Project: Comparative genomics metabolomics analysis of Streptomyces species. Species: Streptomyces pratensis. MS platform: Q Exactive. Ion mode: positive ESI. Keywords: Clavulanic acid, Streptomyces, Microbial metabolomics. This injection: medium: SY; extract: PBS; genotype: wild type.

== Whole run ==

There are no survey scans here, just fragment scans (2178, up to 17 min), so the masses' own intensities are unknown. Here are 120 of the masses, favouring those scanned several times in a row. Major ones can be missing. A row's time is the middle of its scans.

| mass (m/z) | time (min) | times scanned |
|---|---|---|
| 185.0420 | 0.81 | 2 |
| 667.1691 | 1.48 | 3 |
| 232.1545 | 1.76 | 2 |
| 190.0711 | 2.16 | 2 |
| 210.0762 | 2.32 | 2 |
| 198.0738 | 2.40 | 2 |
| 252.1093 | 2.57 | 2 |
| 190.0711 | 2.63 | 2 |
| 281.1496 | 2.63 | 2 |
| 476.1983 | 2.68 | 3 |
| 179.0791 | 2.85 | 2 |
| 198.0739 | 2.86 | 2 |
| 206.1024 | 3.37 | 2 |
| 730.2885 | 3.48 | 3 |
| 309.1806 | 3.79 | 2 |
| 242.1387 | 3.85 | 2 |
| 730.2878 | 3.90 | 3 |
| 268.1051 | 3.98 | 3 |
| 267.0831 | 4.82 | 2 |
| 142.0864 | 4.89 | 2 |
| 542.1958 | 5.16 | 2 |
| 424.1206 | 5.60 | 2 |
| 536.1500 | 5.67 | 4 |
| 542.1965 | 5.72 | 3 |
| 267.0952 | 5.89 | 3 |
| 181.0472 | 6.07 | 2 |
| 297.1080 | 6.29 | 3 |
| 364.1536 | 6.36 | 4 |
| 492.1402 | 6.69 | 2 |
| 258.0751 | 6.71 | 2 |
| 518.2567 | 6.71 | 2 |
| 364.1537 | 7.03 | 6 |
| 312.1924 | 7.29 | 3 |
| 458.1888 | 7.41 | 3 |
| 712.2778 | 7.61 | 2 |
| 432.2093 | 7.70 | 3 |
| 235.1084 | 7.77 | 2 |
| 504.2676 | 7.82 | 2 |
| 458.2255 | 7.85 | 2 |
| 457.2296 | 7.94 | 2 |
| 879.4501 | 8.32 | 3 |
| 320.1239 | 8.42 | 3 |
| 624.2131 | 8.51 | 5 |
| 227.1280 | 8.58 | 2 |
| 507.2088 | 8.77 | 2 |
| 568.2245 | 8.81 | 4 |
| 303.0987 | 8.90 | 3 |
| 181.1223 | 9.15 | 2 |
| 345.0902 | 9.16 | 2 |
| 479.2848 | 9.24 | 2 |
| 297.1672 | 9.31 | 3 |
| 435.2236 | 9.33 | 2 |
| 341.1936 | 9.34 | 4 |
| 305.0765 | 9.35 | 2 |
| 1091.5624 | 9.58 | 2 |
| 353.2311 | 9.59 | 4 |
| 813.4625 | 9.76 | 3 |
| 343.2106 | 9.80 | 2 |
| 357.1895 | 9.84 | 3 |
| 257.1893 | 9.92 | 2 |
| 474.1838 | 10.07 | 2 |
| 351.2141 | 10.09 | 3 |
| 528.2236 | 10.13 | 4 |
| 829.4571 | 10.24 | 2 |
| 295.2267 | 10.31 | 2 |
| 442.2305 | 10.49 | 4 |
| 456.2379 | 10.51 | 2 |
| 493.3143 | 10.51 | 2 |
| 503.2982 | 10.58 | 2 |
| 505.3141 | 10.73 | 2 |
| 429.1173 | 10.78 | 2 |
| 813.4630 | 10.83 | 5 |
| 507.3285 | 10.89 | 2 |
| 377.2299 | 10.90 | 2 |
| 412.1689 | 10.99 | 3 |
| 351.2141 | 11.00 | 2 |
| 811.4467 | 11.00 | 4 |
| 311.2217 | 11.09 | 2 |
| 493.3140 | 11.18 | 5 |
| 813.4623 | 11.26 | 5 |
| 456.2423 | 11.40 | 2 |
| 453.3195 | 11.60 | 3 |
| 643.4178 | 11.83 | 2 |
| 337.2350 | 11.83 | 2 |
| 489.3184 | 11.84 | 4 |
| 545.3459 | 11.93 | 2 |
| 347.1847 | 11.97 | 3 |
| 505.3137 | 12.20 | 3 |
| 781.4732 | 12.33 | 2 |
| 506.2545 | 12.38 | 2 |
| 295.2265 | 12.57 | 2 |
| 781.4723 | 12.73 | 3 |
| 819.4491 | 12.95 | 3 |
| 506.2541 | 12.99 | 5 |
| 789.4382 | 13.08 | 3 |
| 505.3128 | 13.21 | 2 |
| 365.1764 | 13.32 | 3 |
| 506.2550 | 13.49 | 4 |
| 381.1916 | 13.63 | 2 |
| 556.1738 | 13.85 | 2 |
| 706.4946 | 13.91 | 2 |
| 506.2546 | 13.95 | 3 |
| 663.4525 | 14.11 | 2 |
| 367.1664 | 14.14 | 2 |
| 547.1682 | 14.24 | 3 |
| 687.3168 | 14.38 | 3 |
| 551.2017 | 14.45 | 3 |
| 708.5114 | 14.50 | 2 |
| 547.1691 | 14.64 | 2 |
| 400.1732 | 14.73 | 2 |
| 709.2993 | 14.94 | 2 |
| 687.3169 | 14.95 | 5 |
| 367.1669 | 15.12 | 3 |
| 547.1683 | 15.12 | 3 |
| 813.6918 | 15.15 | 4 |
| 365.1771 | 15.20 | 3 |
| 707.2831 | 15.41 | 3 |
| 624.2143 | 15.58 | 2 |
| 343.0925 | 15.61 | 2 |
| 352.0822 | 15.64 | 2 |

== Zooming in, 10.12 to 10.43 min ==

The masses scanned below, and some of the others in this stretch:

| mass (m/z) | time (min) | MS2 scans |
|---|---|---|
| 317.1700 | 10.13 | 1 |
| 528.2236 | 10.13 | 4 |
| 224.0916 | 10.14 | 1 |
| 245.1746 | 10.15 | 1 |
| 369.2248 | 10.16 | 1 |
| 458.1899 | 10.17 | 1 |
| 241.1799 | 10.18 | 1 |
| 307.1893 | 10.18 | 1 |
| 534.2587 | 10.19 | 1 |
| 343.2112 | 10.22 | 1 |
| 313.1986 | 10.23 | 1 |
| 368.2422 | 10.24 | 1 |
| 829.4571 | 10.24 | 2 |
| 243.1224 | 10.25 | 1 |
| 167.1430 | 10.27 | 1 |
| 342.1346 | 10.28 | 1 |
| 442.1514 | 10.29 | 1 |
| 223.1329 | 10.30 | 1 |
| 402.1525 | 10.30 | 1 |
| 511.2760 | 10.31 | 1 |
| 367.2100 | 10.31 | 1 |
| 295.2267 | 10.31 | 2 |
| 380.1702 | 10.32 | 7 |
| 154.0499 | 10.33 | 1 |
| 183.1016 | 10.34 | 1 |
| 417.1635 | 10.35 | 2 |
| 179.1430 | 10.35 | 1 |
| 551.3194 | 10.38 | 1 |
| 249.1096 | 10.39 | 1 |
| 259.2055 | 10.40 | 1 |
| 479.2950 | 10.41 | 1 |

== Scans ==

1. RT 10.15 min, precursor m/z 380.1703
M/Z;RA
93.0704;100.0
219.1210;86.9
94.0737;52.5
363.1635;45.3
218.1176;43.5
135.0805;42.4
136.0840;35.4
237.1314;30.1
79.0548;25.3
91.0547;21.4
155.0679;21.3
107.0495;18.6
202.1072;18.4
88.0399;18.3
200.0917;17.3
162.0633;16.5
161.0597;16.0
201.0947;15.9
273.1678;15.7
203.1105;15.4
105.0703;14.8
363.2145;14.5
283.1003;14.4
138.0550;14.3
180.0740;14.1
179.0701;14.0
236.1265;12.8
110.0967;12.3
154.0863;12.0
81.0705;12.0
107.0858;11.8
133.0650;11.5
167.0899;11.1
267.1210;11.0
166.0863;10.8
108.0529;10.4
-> Ion formula probably C19H26NO7+.
Fragment ions: 79.0548 = C6H7+; 81.0705 = C6H9+; 88.0399 = C3H6NO2+; 91.0547 = C7H7+; 93.0704 = C7H9+; 105.0703 = C8H9+; 107.0495 = C7H7O+; 107.0858 = C8H11+; 110.0967 = C7H12N+; 133.0650 = C9H9O+; 135.0805 = C9H11O+; 138.0550 = C7H8NO2+; 154.0863 = C8H12NO2+; 161.0597 = C10H9O2+; 166.0863 = C9H12NO2+; 179.0701 = C10H11O3+; 200.0917 = C9H14NO4+; 202.1072 = C9H16NO4+; 218.1176 = C13H16NO2+

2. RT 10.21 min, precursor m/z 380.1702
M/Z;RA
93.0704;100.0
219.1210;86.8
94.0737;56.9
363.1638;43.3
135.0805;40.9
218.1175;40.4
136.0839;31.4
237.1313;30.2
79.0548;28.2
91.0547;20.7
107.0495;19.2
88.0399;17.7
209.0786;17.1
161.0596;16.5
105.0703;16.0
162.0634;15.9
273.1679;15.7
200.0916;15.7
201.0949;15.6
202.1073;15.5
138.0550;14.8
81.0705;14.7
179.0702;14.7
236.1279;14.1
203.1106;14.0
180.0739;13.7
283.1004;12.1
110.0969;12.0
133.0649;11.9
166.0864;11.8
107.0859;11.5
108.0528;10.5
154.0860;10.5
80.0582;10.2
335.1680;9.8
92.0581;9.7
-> Ion formula probably C19H26NO7+.
Fragment ions: 79.0548 = C6H7+; 81.0705 = C6H9+; 88.0399 = C3H6NO2+; 91.0547 = C7H7+; 93.0704 = C7H9+; 105.0703 = C8H9+; 107.0495 = C7H7O+; 107.0859 = C8H11+; 110.0969 = C7H12N+; 133.0649 = C9H9O+; 135.0805 = C9H11O+; 138.0550 = C7H8NO2+; 154.0860 = C8H12NO2+; 161.0596 = C10H9O2+; 166.0864 = C9H12NO2+; 179.0702 = C10H11O3+; 200.0916 = C9H14NO4+; 202.1073 = C9H16NO4+; 218.1175 = C13H16NO2+; 236.1279 = C13H18NO3+

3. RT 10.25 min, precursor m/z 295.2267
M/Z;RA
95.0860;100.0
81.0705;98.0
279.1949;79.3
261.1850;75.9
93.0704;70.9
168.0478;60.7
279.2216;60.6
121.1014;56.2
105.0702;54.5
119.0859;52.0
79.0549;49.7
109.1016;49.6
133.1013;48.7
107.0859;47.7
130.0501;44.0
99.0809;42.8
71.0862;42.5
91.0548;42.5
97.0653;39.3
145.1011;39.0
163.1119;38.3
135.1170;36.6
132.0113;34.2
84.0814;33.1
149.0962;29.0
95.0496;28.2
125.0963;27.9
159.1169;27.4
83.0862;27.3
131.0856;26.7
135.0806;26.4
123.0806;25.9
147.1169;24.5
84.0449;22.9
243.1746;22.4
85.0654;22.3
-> Small ions: 163.1119 C11H15O+, 149.0962 C10H13O+, 147.1169 C11H15+, 135.1170 C10H15+, 135.0806 C9H11O+, 133.1013 C10H13+, 125.0963 C8H13O+, 123.0806 C8H11O+, 121.1014 C9H13+, 119.0859 C9H11+, 109.1016 C8H13+, 107.0859 C8H11+, 105.0702 C8H9+, 99.0809 C6H11O+, 97.0653 C6H9O+, 95.0860 C7H11+, 95.0496 C6H7O+, 93.0704 C7H9+, 91.0548 C7H7+, 85.0654 C5H9O+, 84.0814 C5H10N+, 84.0449 C4H6NO+, 83.0862 C6H11+, 81.0705 C6H9+, 79.0549 C6H7+, 71.0862 C5H11+. Possible markers: 91.0548 (benzyl or tropylium), 84.0814 (lysine or pipecolate immonium), 84.0449 (glutamate or glutamine fragment).

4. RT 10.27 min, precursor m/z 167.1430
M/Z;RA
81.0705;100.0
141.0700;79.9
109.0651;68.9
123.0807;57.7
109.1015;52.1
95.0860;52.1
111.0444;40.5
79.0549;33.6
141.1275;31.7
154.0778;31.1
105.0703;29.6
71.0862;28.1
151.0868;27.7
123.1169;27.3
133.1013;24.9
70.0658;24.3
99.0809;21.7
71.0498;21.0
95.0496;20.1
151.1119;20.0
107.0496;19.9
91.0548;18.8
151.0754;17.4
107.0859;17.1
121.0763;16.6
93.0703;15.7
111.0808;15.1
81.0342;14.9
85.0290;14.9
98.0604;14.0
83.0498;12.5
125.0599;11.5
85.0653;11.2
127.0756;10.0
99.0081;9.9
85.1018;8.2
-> Neutral losses: C4H8 to 111.0808, C5H8 to 99.0809. Small ions: 151.1119 C10H15O+, 141.1275 C9H17O+, 123.1169 C9H15+, 123.0807 C8H11O+, 111.0808 C7H11O+, 109.1015 C8H13+, 109.0651 C7H9O+, 107.0859 C8H11+, 99.0809 C6H11O+, 95.0860 C7H11+, 95.0496 C6H7O+, 93.0703 C7H9+, 85.1018 C6H13+, 85.0653 C5H9O+, 83.0498 C5H7O+, 81.0705 C6H9+, 81.0342 C5H5O+, 79.0549 C6H7+, 71.0862 C5H11+, 71.0498 C4H7O+.

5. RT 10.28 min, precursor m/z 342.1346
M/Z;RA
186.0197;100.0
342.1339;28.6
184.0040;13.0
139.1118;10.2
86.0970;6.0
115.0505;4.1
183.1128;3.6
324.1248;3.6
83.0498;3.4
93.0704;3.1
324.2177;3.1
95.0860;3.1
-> Ion formula probably C14H25NNaO5S+. Likely class: Carboxylic acids and derivatives.
Fragment ions: 86.0970 = C5H12N+; 139.1118 = C9H15O+; 342.1339 = C14H25NNaO5S+ precursor
Ranked candidates for C14H25NO5S [M+Na]+: CCCCCC1OC(O)CC1SCC(NC(C)=O)C(=O)O (16%); CCCCCC(O)C(CC=O)SCC(NC(C)=O)C(=O)O (14%); not listed (70%)

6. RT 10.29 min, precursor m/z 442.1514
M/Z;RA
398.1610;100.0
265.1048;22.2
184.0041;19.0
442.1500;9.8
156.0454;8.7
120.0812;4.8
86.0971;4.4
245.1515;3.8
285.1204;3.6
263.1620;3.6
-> Ranked ion formulas (unconfirmed): C18H29NNaO8S+ 0.09.

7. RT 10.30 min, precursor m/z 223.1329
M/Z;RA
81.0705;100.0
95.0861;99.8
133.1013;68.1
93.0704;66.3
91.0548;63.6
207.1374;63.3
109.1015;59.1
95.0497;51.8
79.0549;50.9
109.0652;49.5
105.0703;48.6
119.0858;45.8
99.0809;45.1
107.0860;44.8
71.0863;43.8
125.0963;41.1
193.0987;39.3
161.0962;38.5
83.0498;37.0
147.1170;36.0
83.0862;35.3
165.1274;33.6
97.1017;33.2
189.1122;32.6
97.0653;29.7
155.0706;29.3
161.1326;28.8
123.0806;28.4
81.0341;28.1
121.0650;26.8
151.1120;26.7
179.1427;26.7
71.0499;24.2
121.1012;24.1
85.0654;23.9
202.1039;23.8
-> Likely formula C13H18O3 ([M+H]+, ion C13H19O3+).
Fragment ions: 71.0499 = C4H7O+; 71.0863 = C5H11+; 79.0549 = C6H7+; 81.0341 = C5H5O+; 81.0705 = C6H9+; 83.0498 = C5H7O+; 83.0862 = C6H11+; 85.0654 = C5H9O+; 91.0548 = C7H7+; 93.0704 = C7H9+; 95.0497 = C6H7O+; 95.0861 = C7H11+; 97.0653 = C6H9O+; 97.1017 = C7H13+; 99.0809 = C6H11O+; 105.0703 = C8H9+; 107.0860 = C8H11+; 109.0652 = C7H9O+; 109.1015 = C8H13+; 119.0858 = C9H11+; 121.0650 = C8H9O+; 121.1012 = C9H13+; 123.0806 = C8H11O+; 125.0963 = C8H13O+ loss of C5H6O2; 133.1013 = C10H13+ loss of C3H6O3; 147.1170 = C11H15+ loss of C2H4O3; 151.1120 = C10H15O+ loss of C3H4O2; 155.0706 = C8H11O3+ loss of C5H8; 161.0962 = C11H13O+ loss of C2H6O2; 161.1326 = C12H17+ loss of CH2O3; 165.1274 = C11H17O+ loss of C2H2O2; 179.1427 = C12H19O+ loss of CO2

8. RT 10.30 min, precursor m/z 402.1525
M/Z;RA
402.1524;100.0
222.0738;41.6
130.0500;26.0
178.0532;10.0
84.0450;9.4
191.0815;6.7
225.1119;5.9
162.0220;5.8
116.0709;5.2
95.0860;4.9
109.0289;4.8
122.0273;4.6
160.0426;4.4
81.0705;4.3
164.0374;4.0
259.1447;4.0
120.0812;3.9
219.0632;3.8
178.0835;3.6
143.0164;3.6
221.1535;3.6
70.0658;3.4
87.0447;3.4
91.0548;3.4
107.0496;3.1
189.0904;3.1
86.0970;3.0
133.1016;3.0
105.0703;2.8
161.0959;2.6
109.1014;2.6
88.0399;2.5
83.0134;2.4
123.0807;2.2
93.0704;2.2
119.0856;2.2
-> Ion formula probably C19H25NNaO7+. This ion alone may not settle the call.
Fragment ions: 70.0658 = C4H8N+; 81.0705 = C6H9+; 83.0134 = C4H3O2+; 84.0450 = C4H6NO+; 86.0970 = C5H12N+; 87.0447 = C4H7O2+; 88.0399 = C3H6NO2+; 91.0548 = C7H7+; 93.0704 = C7H9+; 95.0860 = C7H11+; 105.0703 = C8H9+; 107.0496 = C7H7O+; 109.0289 = C6H5O2+; 109.1014 = C8H13+; 116.0709 = C5H10NO2+; 119.0856 = C9H11+; 120.0812 = C8H10N+; 123.0807 = C8H11O+; 130.0500 = C5H8NO3+; 133.1016 = C10H13+; 161.0959 = C11H13O+; 178.0835 = C8H13NNaO2+; 189.0904 = C12H13O2+; 219.0632 = C10H12NaO4+; 221.1535 = C14H21O2+; 222.0738 = C9H13NNaO4+; 225.1119 = C12H17O4+; 402.1524 = C19H25NNaO7+ precursor

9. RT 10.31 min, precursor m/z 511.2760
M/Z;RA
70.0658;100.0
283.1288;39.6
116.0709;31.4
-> Small ions: 116.0709 C5H10NO2+, 70.0658 C4H8N+. Possible markers: 70.0658 (proline immonium). Ranked ion formulas (unconfirmed): C24H39N4O8+ 0.27.

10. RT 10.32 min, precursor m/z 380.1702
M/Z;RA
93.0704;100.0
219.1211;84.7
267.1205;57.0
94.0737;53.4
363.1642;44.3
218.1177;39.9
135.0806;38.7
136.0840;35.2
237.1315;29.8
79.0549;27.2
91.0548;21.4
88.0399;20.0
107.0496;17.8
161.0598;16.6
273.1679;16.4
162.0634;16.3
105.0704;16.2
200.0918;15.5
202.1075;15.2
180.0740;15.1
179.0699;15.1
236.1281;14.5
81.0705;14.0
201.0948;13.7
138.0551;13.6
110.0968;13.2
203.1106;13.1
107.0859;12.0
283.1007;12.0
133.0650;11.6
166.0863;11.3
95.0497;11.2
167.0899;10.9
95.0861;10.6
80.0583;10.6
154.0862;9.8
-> Ion formula probably C19H26NO7+.
Fragment ions: 79.0549 = C6H7+; 81.0705 = C6H9+; 88.0399 = C3H6NO2+; 91.0548 = C7H7+; 93.0704 = C7H9+; 95.0497 = C6H7O+; 95.0861 = C7H11+; 105.0704 = C8H9+; 107.0496 = C7H7O+; 107.0859 = C8H11+; 110.0968 = C7H12N+; 133.0650 = C9H9O+; 135.0806 = C9H11O+; 138.0551 = C7H8NO2+; 154.0862 = C8H12NO2+; 161.0598 = C10H9O2+; 166.0863 = C9H12NO2+; 179.0699 = C10H11O3+; 200.0918 = C9H14NO4+; 202.1075 = C9H16NO4+; 218.1177 = C13H16NO2+; 236.1281 = C13H18NO3+

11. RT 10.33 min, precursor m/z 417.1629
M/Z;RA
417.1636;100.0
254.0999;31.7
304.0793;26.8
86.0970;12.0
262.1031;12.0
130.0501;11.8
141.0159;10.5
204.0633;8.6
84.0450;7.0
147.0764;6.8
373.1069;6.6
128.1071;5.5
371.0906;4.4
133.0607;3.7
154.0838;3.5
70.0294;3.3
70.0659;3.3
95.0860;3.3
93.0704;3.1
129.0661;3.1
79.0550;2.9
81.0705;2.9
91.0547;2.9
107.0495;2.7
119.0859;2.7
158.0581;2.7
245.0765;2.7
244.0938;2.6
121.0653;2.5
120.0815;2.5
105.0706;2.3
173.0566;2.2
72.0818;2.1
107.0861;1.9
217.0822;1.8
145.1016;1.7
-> Small ions: 173.0566 C6H9N2O4+, 147.0764 C5H11N2O3+, 145.1016 C11H13+, 130.0501 C5H8NO3+, 129.0661 C5H9N2O2+, 128.1071 C7H14NO+, 121.0653 C8H9O+, 120.0815 C8H10N+, 119.0859 C9H11+, 107.0861 C8H11+, 107.0495 C7H7O+, 105.0706 C8H9+, 95.0860 C7H11+, 93.0704 C7H9+, 91.0547 C7H7+, 86.0970 C5H12N+, 84.0450 C4H6NO+, 81.0705 C6H9+, 70.0294 C3H4NO+. Possible markers: 86.0970 (leucine or isoleucine immonium), 84.0450 (glutamate or glutamine fragment).

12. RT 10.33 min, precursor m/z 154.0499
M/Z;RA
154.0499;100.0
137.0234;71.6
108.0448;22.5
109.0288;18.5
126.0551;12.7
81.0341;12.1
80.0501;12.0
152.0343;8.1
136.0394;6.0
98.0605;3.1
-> Ion formula C7H8NO3+; adduct and structure open.
Fragment ions: 80.0501 = C5H6N+ loss of C2H2O3; 81.0341 = C5H5O+ loss of C2H3NO2; 98.0605 = C5H8NO+ loss of C2O2; 108.0448 = C6H6NO+ loss of CH2O2; 109.0288 = C6H5O2+ loss of CH3NO; 126.0551 = C6H8NO2+ loss of CO; 136.0394 = C7H6NO2+ loss of H2O; 137.0234 = C7H5O3+ loss of NH3; 154.0499 = C7H8NO3+ precursor

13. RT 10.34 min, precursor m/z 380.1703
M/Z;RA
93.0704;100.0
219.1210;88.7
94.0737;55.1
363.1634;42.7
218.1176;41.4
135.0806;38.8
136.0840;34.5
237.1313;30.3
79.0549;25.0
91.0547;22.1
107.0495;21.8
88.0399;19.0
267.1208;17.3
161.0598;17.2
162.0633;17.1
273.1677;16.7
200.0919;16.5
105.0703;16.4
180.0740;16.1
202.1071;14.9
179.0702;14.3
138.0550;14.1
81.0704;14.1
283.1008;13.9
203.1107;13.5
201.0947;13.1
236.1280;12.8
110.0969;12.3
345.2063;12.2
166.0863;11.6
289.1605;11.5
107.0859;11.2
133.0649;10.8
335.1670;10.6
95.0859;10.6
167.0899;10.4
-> Ion formula probably C19H26NO7+.
Fragment ions: 79.0549 = C6H7+; 81.0704 = C6H9+; 88.0399 = C3H6NO2+; 91.0547 = C7H7+; 93.0704 = C7H9+; 95.0859 = C7H11+; 105.0703 = C8H9+; 107.0495 = C7H7O+; 107.0859 = C8H11+; 110.0969 = C7H12N+; 133.0649 = C9H9O+; 135.0806 = C9H11O+; 138.0550 = C7H8NO2+; 161.0598 = C10H9O2+; 166.0863 = C9H12NO2+; 179.0702 = C10H11O3+; 200.0919 = C9H14NO4+; 202.1071 = C9H16NO4+; 218.1176 = C13H16NO2+; 236.1280 = C13H18NO3+

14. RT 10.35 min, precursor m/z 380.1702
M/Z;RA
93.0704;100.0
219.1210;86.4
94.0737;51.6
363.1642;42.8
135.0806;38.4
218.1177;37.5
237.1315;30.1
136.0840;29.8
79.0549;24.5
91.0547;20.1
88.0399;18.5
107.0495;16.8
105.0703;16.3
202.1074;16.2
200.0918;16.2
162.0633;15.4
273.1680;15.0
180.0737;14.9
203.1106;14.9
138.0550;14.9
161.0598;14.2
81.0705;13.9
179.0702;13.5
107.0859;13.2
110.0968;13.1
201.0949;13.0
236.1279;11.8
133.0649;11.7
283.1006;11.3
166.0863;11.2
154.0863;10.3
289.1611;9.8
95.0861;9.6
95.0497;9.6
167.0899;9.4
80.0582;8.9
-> Ion formula probably C19H26NO7+.
Fragment ions: 79.0549 = C6H7+; 81.0705 = C6H9+; 88.0399 = C3H6NO2+; 91.0547 = C7H7+; 93.0704 = C7H9+; 95.0497 = C6H7O+; 95.0861 = C7H11+; 105.0703 = C8H9+; 107.0495 = C7H7O+; 107.0859 = C8H11+; 110.0968 = C7H12N+; 133.0649 = C9H9O+; 135.0806 = C9H11O+; 138.0550 = C7H8NO2+; 154.0863 = C8H12NO2+; 161.0598 = C10H9O2+; 166.0863 = C9H12NO2+; 179.0702 = C10H11O3+; 200.0918 = C9H14NO4+; 202.1074 = C9H16NO4+; 218.1177 = C13H16NO2+; 236.1279 = C13H18NO3+

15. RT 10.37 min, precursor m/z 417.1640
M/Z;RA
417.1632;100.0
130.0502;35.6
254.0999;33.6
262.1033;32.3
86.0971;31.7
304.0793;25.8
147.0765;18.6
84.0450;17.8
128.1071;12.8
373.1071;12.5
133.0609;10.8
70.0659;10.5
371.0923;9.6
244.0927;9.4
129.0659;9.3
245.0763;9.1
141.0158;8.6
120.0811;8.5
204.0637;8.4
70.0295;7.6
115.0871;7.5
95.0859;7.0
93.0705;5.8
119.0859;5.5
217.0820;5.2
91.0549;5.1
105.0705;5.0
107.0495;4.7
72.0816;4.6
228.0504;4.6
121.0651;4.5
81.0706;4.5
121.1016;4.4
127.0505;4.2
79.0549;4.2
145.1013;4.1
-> Small ions: 147.0765 C5H11N2O3+, 145.1013 C11H13+, 130.0502 C5H8NO3+, 129.0659 C5H9N2O2+, 128.1071 C7H14NO+, 127.0505 C5H7N2O2+, 121.1016 C9H13+, 121.0651 C8H9O+, 120.0811 C8H10N+, 119.0859 C9H11+, 115.0871 C5H11N2O+, 107.0495 C7H7O+, 105.0705 C8H9+, 95.0859 C7H11+, 93.0705 C7H9+, 91.0549 C7H7+, 86.0971 C5H12N+, 84.0450 C4H6NO+, 81.0706 C6H9+, 79.0549 C6H7+. Possible markers: 120.0811 (phenylalanine immonium), 86.0971 (leucine or isoleucine immonium), 84.0450 (glutamate or glutamine fragment).

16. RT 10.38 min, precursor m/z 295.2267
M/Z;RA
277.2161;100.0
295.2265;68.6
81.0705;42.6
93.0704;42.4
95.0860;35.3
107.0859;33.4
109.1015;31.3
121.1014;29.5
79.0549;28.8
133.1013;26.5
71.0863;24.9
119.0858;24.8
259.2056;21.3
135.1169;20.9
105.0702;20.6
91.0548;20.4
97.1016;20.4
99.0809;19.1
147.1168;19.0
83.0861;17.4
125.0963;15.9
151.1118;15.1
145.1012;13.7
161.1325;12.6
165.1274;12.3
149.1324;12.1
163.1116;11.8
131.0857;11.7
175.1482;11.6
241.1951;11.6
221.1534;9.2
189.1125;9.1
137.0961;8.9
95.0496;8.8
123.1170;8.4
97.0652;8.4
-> Ion formula C18H31O3+; adduct and structure open.
Fragment ions: 71.0863 = C5H11+; 79.0549 = C6H7+; 81.0705 = C6H9+; 83.0861 = C6H11+; 91.0548 = C7H7+; 93.0704 = C7H9+; 95.0496 = C6H7O+; 95.0860 = C7H11+; 97.0652 = C6H9O+; 97.1016 = C7H13+; 99.0809 = C6H11O+; 105.0702 = C8H9+; 107.0859 = C8H11+; 109.1015 = C8H13+; 119.0858 = C9H11+; 121.1014 = C9H13+; 123.1170 = C9H15+; 125.0963 = C8H13O+; 131.0857 = C10H11+; 133.1013 = C10H13+; 135.1169 = C10H15+; 137.0961 = C9H13O+; 145.1012 = C11H13+; 147.1168 = C11H15+; 149.1324 = C11H17+; 151.1118 = C10H15O+; 161.1325 = C12H17+; 163.1116 = C11H15O+; 165.1274 = C11H17O+; 175.1482 = C13H19+; 221.1534 = C14H21O2+ loss of C4H10O; 241.1951 = C18H25+ loss of 3 H2O; 259.2056 = C18H27O+ loss of 2 H2O; 277.2161 = C18H29O2+ loss of H2O; 295.2265 = C18H31O3+ precursor

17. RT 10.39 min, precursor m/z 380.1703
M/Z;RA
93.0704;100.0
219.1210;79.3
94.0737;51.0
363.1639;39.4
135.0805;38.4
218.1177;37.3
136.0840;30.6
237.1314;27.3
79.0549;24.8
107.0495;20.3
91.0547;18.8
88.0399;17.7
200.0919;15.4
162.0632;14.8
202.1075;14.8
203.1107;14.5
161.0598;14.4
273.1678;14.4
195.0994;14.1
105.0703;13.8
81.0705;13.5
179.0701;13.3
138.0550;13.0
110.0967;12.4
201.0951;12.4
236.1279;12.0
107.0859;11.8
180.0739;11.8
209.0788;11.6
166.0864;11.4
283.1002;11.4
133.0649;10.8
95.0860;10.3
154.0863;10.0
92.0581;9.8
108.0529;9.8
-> Ion formula probably C19H26NO7+.
Fragment ions: 79.0549 = C6H7+; 81.0705 = C6H9+; 88.0399 = C3H6NO2+; 91.0547 = C7H7+; 93.0704 = C7H9+; 95.0860 = C7H11+; 105.0703 = C8H9+; 107.0495 = C7H7O+; 107.0859 = C8H11+; 110.0967 = C7H12N+; 133.0649 = C9H9O+; 135.0805 = C9H11O+; 138.0550 = C7H8NO2+; 154.0863 = C8H12NO2+; 161.0598 = C10H9O2+; 166.0864 = C9H12NO2+; 179.0701 = C10H11O3+; 200.0919 = C9H14NO4+; 202.1075 = C9H16NO4+; 218.1177 = C13H16NO2+; 236.1279 = C13H18NO3+

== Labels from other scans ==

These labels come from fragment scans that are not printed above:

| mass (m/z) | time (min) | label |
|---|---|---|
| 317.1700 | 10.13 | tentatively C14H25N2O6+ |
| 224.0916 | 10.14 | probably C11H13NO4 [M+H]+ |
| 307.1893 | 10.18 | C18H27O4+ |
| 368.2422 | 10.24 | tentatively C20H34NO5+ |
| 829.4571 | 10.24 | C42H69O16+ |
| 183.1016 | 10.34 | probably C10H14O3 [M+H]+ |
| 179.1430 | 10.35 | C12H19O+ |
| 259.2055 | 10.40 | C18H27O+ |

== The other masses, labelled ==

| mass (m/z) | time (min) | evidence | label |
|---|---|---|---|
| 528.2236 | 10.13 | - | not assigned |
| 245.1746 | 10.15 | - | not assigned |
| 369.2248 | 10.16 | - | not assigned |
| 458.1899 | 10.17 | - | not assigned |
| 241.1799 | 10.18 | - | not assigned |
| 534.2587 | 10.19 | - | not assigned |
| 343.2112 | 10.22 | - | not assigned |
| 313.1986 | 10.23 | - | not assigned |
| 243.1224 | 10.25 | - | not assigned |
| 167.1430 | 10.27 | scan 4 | not assigned |
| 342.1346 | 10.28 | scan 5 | tentatively C14H25NNaO5S+ |
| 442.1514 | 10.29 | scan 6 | not assigned |
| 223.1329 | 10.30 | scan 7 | probably C13H18O3 [M+H]+ |
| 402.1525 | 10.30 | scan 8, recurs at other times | tentatively C19H25NNaO7+ (perhaps background, or a peak's tail) |
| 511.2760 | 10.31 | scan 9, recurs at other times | not assigned (perhaps background, or a peak's tail) |
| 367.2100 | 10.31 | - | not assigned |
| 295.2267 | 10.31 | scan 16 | C18H31O3+ |
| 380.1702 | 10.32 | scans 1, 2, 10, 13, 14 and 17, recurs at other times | tentatively C19H26NO7+ (perhaps background, or a peak's tail) |
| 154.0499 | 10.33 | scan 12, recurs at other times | C7H8NO3+ (perhaps background, or a peak's tail) |
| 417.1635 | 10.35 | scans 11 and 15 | not assigned |
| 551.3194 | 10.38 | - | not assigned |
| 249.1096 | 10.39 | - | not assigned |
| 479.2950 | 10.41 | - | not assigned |